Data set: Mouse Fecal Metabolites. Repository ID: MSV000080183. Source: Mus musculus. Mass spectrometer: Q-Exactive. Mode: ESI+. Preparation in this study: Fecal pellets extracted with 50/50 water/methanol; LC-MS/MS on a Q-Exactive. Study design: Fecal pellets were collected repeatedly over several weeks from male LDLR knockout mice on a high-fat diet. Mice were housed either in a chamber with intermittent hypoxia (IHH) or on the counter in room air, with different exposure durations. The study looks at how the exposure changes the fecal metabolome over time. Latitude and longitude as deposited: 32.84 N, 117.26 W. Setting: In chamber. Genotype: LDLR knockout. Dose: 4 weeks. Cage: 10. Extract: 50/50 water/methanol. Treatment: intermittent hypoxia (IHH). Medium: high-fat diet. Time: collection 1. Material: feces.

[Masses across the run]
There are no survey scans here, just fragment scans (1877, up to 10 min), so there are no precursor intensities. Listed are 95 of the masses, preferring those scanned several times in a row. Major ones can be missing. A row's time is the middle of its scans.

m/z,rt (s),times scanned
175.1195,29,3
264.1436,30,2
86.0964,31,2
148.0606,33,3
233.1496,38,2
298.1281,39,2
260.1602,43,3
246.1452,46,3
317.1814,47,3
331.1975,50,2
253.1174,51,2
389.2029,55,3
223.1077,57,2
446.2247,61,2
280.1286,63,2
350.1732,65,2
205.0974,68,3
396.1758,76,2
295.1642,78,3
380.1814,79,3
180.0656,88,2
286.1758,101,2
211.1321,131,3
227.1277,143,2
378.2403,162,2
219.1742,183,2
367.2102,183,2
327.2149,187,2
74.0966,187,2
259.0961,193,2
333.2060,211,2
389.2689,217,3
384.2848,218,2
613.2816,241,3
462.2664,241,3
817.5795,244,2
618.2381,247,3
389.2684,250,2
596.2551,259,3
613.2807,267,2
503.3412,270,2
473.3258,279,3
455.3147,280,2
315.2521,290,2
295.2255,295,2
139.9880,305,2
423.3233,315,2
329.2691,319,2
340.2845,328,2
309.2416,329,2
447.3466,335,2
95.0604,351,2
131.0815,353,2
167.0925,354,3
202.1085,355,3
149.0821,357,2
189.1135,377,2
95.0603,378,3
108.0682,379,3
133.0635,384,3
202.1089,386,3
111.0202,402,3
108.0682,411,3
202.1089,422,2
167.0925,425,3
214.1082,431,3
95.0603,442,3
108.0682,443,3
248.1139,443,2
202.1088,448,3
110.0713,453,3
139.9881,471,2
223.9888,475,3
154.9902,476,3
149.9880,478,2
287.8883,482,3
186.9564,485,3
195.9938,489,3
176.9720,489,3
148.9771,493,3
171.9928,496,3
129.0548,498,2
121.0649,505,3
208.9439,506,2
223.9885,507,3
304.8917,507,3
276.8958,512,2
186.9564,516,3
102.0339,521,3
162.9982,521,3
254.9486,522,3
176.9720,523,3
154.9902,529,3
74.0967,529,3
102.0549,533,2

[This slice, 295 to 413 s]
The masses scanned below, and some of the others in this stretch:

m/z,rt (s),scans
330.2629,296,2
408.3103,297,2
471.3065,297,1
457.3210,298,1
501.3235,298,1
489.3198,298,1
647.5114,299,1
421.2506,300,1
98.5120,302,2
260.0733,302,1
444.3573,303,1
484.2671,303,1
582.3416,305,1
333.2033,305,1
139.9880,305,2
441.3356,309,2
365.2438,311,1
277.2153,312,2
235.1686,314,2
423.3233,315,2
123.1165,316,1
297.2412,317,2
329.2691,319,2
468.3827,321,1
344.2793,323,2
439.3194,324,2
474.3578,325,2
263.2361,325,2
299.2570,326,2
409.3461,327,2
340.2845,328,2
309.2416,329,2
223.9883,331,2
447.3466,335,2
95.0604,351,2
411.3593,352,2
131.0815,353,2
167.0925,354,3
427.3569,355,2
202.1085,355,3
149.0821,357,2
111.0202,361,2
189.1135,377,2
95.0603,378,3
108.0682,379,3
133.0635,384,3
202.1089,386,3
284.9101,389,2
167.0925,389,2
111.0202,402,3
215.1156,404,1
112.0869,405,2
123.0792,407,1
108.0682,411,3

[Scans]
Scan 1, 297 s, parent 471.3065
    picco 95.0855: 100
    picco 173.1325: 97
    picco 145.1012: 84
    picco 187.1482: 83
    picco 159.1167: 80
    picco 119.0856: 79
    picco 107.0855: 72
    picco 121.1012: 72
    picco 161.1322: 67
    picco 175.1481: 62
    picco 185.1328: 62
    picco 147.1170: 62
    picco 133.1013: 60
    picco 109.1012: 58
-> Ion C29H43O5+, likely [M+H]+ of C29H42O5; structure open. This scan alone may not settle the call. (p = 0.78).
Assigned peaks:
95.0855 = C7H11+
107.0855 = C8H11+
109.1012 = C8H13+
119.0856 = C9H11+
121.1012 = C9H13+
133.1013 = C10H13+
145.1012 = C11H13+
147.1170 = C11H15+
159.1167 = C12H15+
161.1322 = C12H17+
173.1325 = C13H17+
175.1481 = C13H19+
185.1328 = C14H17+
187.1482 = C14H19+

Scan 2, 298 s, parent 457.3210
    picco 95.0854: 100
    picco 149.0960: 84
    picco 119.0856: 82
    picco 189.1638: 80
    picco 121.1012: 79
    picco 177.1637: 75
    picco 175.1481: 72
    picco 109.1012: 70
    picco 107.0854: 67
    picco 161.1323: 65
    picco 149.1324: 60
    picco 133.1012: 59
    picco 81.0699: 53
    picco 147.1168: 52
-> Small ions: 149.1324 C11H17+, 147.1168 C11H15+, 133.1012 C10H13+, 121.1012 C9H13+, 119.0856 C9H11+, 109.1012 C8H13+, 81.0699 C6H9+. Tentative formulas, best first: C31H41N2O+ 0.14. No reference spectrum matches.

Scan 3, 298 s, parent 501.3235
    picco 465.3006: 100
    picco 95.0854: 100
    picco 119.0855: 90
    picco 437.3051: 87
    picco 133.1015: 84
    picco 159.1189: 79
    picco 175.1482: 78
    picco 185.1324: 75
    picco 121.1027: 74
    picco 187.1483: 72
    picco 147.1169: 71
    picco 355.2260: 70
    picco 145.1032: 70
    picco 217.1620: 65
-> Composition C30H45O6+; not identified further. This scan alone may not settle the call. (p = 0.91).
Assigned peaks:
95.0854 = C7H11+
119.0855 = C9H11+
121.1027 = C9H13+
133.1015 = C10H13+
147.1169 = C11H15+
175.1482 = C13H19+
185.1324 = C14H17+
187.1483 = C14H19+
355.2260 = C23H31O3+
437.3051 = C29H41O3+
465.3006 = C30H41O4+

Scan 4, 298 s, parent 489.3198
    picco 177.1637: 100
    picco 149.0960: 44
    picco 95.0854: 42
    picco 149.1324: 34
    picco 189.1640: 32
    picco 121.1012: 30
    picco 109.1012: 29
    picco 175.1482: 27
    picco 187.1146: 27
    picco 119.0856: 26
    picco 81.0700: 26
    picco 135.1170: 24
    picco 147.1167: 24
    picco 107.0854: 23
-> Ion formula probably C29H45O6+. (p = 0.50).
Assigned peaks:
81.0700 = C6H9+
95.0854 = C7H11+
107.0854 = C8H11+
109.1012 = C8H13+
119.0856 = C9H11+
121.1012 = C9H13+
135.1170 = C10H15+
147.1167 = C11H15+
149.0960 = C10H13O+
149.1324 = C11H17+
175.1482 = C13H19+
177.1637 = C13H21+
189.1640 = C14H21+

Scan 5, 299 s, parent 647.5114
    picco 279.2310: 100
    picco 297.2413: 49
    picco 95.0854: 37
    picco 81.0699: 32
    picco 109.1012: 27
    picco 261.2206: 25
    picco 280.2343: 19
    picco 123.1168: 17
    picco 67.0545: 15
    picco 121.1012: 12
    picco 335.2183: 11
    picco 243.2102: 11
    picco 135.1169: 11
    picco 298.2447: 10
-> Small ions: 135.1169 C10H15+, 123.1168 C9H15+, 121.1012 C9H13+, 109.1012 C8H13+, 81.0699 C6H9+, 67.0545 C5H7+. Tentative formulas, best first: C35H72N2O6P+ 0.14. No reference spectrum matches.

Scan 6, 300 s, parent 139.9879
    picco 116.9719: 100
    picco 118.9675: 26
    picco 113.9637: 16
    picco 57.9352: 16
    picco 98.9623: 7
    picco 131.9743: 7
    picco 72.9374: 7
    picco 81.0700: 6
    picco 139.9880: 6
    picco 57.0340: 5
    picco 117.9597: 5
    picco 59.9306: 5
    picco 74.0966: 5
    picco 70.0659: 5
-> Reads as inorganic or metal-containing ion. (p = 0.80)

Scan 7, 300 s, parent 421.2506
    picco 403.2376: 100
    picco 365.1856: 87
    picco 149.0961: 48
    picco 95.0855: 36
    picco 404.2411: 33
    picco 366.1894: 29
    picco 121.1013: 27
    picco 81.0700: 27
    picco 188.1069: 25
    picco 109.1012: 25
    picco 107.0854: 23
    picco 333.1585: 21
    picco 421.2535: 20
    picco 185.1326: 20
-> Small ions: 121.1013 C9H13+, 109.1012 C8H13+, 95.0855 C7H11+, 81.0700 C6H9+. Tentative formulas, best first: C26H33N2O3+ 0.17. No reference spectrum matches. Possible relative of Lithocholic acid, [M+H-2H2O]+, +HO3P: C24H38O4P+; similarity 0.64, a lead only.

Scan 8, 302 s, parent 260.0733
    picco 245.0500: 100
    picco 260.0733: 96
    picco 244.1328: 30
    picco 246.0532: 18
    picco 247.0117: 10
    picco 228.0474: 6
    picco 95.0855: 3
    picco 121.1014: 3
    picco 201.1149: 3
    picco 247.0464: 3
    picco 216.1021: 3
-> Ion C14H14NO2S+, likely [M+H]+ of C14H13NO2S; structure open. This scan alone may not settle the call. (p = 0.78).
Assigned peaks:
228.0474 = C13H10NOS+
260.0733 = precursor

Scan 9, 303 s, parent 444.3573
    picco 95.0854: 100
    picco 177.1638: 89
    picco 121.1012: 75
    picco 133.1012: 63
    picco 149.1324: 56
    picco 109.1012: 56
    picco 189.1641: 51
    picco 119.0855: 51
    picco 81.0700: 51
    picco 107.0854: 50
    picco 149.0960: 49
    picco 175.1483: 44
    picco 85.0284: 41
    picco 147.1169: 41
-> Tentative formulas, best first: C27H46N3O2+ 0.82. If right, neutral C27H45N3O2, [M+H]+. If C27H46N3O2+: assigned product ions: 189.1641 C14H21+, 177.1638 C13H21+, 175.1483 C13H19+, 149.1324 C11H17+, 149.0960 C10H13O+, 147.1169 C11H15+, 133.1012 C10H13+, 121.1012 C9H13+, 119.0855 C9H11+, 109.1012 C8H13+, 107.0854 C8H11+, 95.0854 C7H11+, 85.0284 C4H5O2+, 81.0700 C6H9+. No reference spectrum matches.

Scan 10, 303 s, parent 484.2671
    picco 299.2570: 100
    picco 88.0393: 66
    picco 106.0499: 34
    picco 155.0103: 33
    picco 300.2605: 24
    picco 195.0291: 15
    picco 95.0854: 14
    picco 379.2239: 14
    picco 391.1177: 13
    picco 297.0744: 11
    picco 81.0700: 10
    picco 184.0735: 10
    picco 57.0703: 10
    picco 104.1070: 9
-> Tentatively the lipid LPS 15:0 (C21H42NO9P, [M+H]+). (p = 0.58).
Assigned peaks:
57.0703 = C4H9+
81.0700 = C6H9+
88.0393 = C3H6NO2+
95.0854 = C7H11+
104.1070 = C5H14NO+
106.0499 = C3H8NO3+
155.0103 = C3H8O5P+
184.0735 = C5H15NO4P+
195.0291 = C9H7O5+
297.0744 = C10H18O8P+
299.2570 = C18H35O3+
379.2239 = C18H36O6P+

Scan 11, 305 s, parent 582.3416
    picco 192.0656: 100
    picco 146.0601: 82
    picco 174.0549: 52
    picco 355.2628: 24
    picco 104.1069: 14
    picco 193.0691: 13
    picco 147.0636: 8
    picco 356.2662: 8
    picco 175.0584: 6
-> Ion C34H48NO7+, likely [M+H]+ of C34H47NO7; structure open. (p = 0.89). Likely class: Steroids and steroid derivatives. This scan alone may not settle the call.
Ranked candidates for C34H47NO7 [M+H]+:
CC(CCC(=O)O)C1CCC2C3C(O)CC4CC(OC(=O)CC5C(=O)Nc6ccccc65)CCC4(C)C3CC(O)C12C (in silico): 0.13
something else: 0.87
Assigned peaks:
104.1069 = C5H14NO+
146.0601 = C9H8NO+
174.0549 = C10H8NO2+
192.0656 = C10H10NO3+
355.2628 = C24H35O2+

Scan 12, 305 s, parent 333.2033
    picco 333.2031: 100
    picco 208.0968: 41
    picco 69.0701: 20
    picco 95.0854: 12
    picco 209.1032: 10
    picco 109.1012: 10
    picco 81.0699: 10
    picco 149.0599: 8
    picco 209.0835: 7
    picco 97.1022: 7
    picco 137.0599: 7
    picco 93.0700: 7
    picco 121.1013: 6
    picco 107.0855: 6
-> Ion formula probably C18H30NaO4+. (p = 0.59).
Assigned peaks:
69.0701 = C5H9+
81.0699 = C6H9+
93.0700 = C7H9+
95.0854 = C7H11+
97.1022 = C7H13+
107.0855 = C8H11+
109.1012 = C8H13+
121.1013 = C9H13+
137.0599 = C8H9O2+
149.0599 = C9H9O2+
333.2031 = precursor

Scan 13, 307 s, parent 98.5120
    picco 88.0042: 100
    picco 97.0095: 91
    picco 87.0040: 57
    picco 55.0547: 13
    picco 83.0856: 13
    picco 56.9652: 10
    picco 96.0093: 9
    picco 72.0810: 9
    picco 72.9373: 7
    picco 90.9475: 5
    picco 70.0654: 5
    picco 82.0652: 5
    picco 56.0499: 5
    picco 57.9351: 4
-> No confident formula. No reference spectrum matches.

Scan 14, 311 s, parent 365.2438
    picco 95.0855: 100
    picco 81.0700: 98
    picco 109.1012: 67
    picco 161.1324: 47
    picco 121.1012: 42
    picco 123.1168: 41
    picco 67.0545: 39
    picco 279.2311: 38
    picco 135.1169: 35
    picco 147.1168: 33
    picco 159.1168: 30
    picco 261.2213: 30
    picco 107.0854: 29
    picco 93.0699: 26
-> Small ions: 159.1168 C12H15+, 147.1168 C11H15+, 135.1169 C10H15+, 123.1168 C9H15+, 121.1012 C9H13+, 109.1012 C8H13+, 95.0855 C7H11+, 93.0699 C7H9+, 81.0700 C6H9+, 67.0545 C5H7+. Tentative formulas, best first: C20H33N2O4+ 0.46; C25H33O2+ 0.12. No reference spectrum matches. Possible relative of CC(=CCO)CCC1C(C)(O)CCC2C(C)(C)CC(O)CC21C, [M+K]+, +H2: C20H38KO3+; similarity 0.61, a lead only.

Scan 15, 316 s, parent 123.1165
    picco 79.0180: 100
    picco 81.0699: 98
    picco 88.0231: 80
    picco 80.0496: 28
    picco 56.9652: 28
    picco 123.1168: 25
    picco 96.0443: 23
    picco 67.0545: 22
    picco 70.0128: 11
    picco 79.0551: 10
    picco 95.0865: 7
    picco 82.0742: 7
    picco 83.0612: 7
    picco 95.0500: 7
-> Composition C9H15+; not identified further. Much of the strong signal is not assigned to this ion.

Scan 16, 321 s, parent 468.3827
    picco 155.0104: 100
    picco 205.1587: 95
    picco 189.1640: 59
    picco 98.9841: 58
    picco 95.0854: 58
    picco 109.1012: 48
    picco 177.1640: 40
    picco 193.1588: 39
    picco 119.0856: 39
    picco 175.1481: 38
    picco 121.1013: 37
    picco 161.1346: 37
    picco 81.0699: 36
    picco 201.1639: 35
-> Composition C31H50NO2+; not identified further. This ion alone may not settle the call. (p = 0.97).
Assigned peaks:
81.0699 = C6H9+
95.0854 = C7H11+
109.1012 = C8H13+
119.0856 = C9H11+
121.1013 = C9H13+
175.1481 = C13H19+
177.1640 = C13H21+
189.1640 = C14H21+
193.1588 = C13H21O+
201.1639 = C15H21+
205.1587 = C14H21O+

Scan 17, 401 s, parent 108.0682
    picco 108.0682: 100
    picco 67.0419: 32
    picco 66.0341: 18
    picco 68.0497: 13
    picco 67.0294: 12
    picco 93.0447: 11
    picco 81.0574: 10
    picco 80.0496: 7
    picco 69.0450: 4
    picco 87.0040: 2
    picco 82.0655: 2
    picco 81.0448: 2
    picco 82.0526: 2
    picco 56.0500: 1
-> Mass differences fit HCN to 81.0574. Small ions: 81.0448 C4H5N2+, 80.0496 C5H6N+, 69.0450 C3H5N2+, 68.0497 C4H6N+, 67.0294 C3H3N2+, 66.0341 C4H4N+. No confident formula. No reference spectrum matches.

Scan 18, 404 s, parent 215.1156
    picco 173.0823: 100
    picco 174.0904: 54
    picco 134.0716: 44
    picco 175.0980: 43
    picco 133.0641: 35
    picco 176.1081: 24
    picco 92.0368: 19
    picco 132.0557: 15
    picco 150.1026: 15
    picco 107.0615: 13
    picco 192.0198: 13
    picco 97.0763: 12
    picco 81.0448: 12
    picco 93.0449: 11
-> Ion formula probably C8H15N4O3+. This ion alone may not settle the call. Much of the strong signal is not assigned to this ion.

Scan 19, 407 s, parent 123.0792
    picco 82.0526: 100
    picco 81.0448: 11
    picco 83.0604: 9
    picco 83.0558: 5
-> Small ions: 83.0604 C4H7N2+, 81.0448 C4H5N2+. No confident formula. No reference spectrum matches.

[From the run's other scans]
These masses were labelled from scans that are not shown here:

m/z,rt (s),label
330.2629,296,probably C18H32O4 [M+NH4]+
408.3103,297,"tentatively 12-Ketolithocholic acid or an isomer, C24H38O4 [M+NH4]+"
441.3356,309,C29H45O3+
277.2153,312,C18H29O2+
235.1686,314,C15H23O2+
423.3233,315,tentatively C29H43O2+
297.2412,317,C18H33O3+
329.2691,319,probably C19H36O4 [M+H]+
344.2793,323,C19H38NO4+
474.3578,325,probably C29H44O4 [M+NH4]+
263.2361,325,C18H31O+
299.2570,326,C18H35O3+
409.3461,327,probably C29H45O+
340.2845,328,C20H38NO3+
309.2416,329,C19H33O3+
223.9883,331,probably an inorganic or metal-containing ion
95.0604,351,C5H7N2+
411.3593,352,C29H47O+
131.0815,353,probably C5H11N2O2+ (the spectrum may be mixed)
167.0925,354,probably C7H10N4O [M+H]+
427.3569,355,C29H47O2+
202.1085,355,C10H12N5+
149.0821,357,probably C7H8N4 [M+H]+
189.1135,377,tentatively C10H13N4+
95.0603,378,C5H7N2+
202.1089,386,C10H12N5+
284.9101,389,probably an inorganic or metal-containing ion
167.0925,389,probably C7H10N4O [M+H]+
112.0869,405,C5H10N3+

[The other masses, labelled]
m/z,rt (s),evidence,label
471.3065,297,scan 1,probably C29H42O5 [M+H]+
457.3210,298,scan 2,unlabelled
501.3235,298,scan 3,probably C30H45O6+
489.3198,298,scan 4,tentatively C29H45O6+
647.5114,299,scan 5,unlabelled
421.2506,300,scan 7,unlabelled
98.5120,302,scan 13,unlabelled
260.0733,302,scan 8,probably C14H13NO2S [M+H]+
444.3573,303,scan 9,unlabelled
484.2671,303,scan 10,"tentatively LPS 15:0, C21H42NO9P [M+H]+"
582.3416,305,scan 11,probably C34H47NO7 [M+H]+
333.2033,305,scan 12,tentatively C18H30NaO4+
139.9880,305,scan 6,probably an inorganic or metal-containing ion
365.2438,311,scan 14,unlabelled
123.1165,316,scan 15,probably C9H15+ (the spectrum may be mixed)
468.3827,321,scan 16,probably C31H50NO2+
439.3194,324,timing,probably [M+H-H2O]+ of the molecule that gives 474.3578 (C29H44O4)
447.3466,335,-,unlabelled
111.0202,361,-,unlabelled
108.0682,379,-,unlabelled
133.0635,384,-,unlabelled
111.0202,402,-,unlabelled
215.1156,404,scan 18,tentatively C8H15N4O3+ (the spectrum may be mixed)
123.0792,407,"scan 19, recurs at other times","unlabelled (perhaps background, or a peak's tail)"
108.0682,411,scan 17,unlabelled

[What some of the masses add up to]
- At 325 s, 2 masses probably come from one molecule, C29H44O4: 474.3578 [M+NH4]+ and 439.3194 [M+H-H2O]+.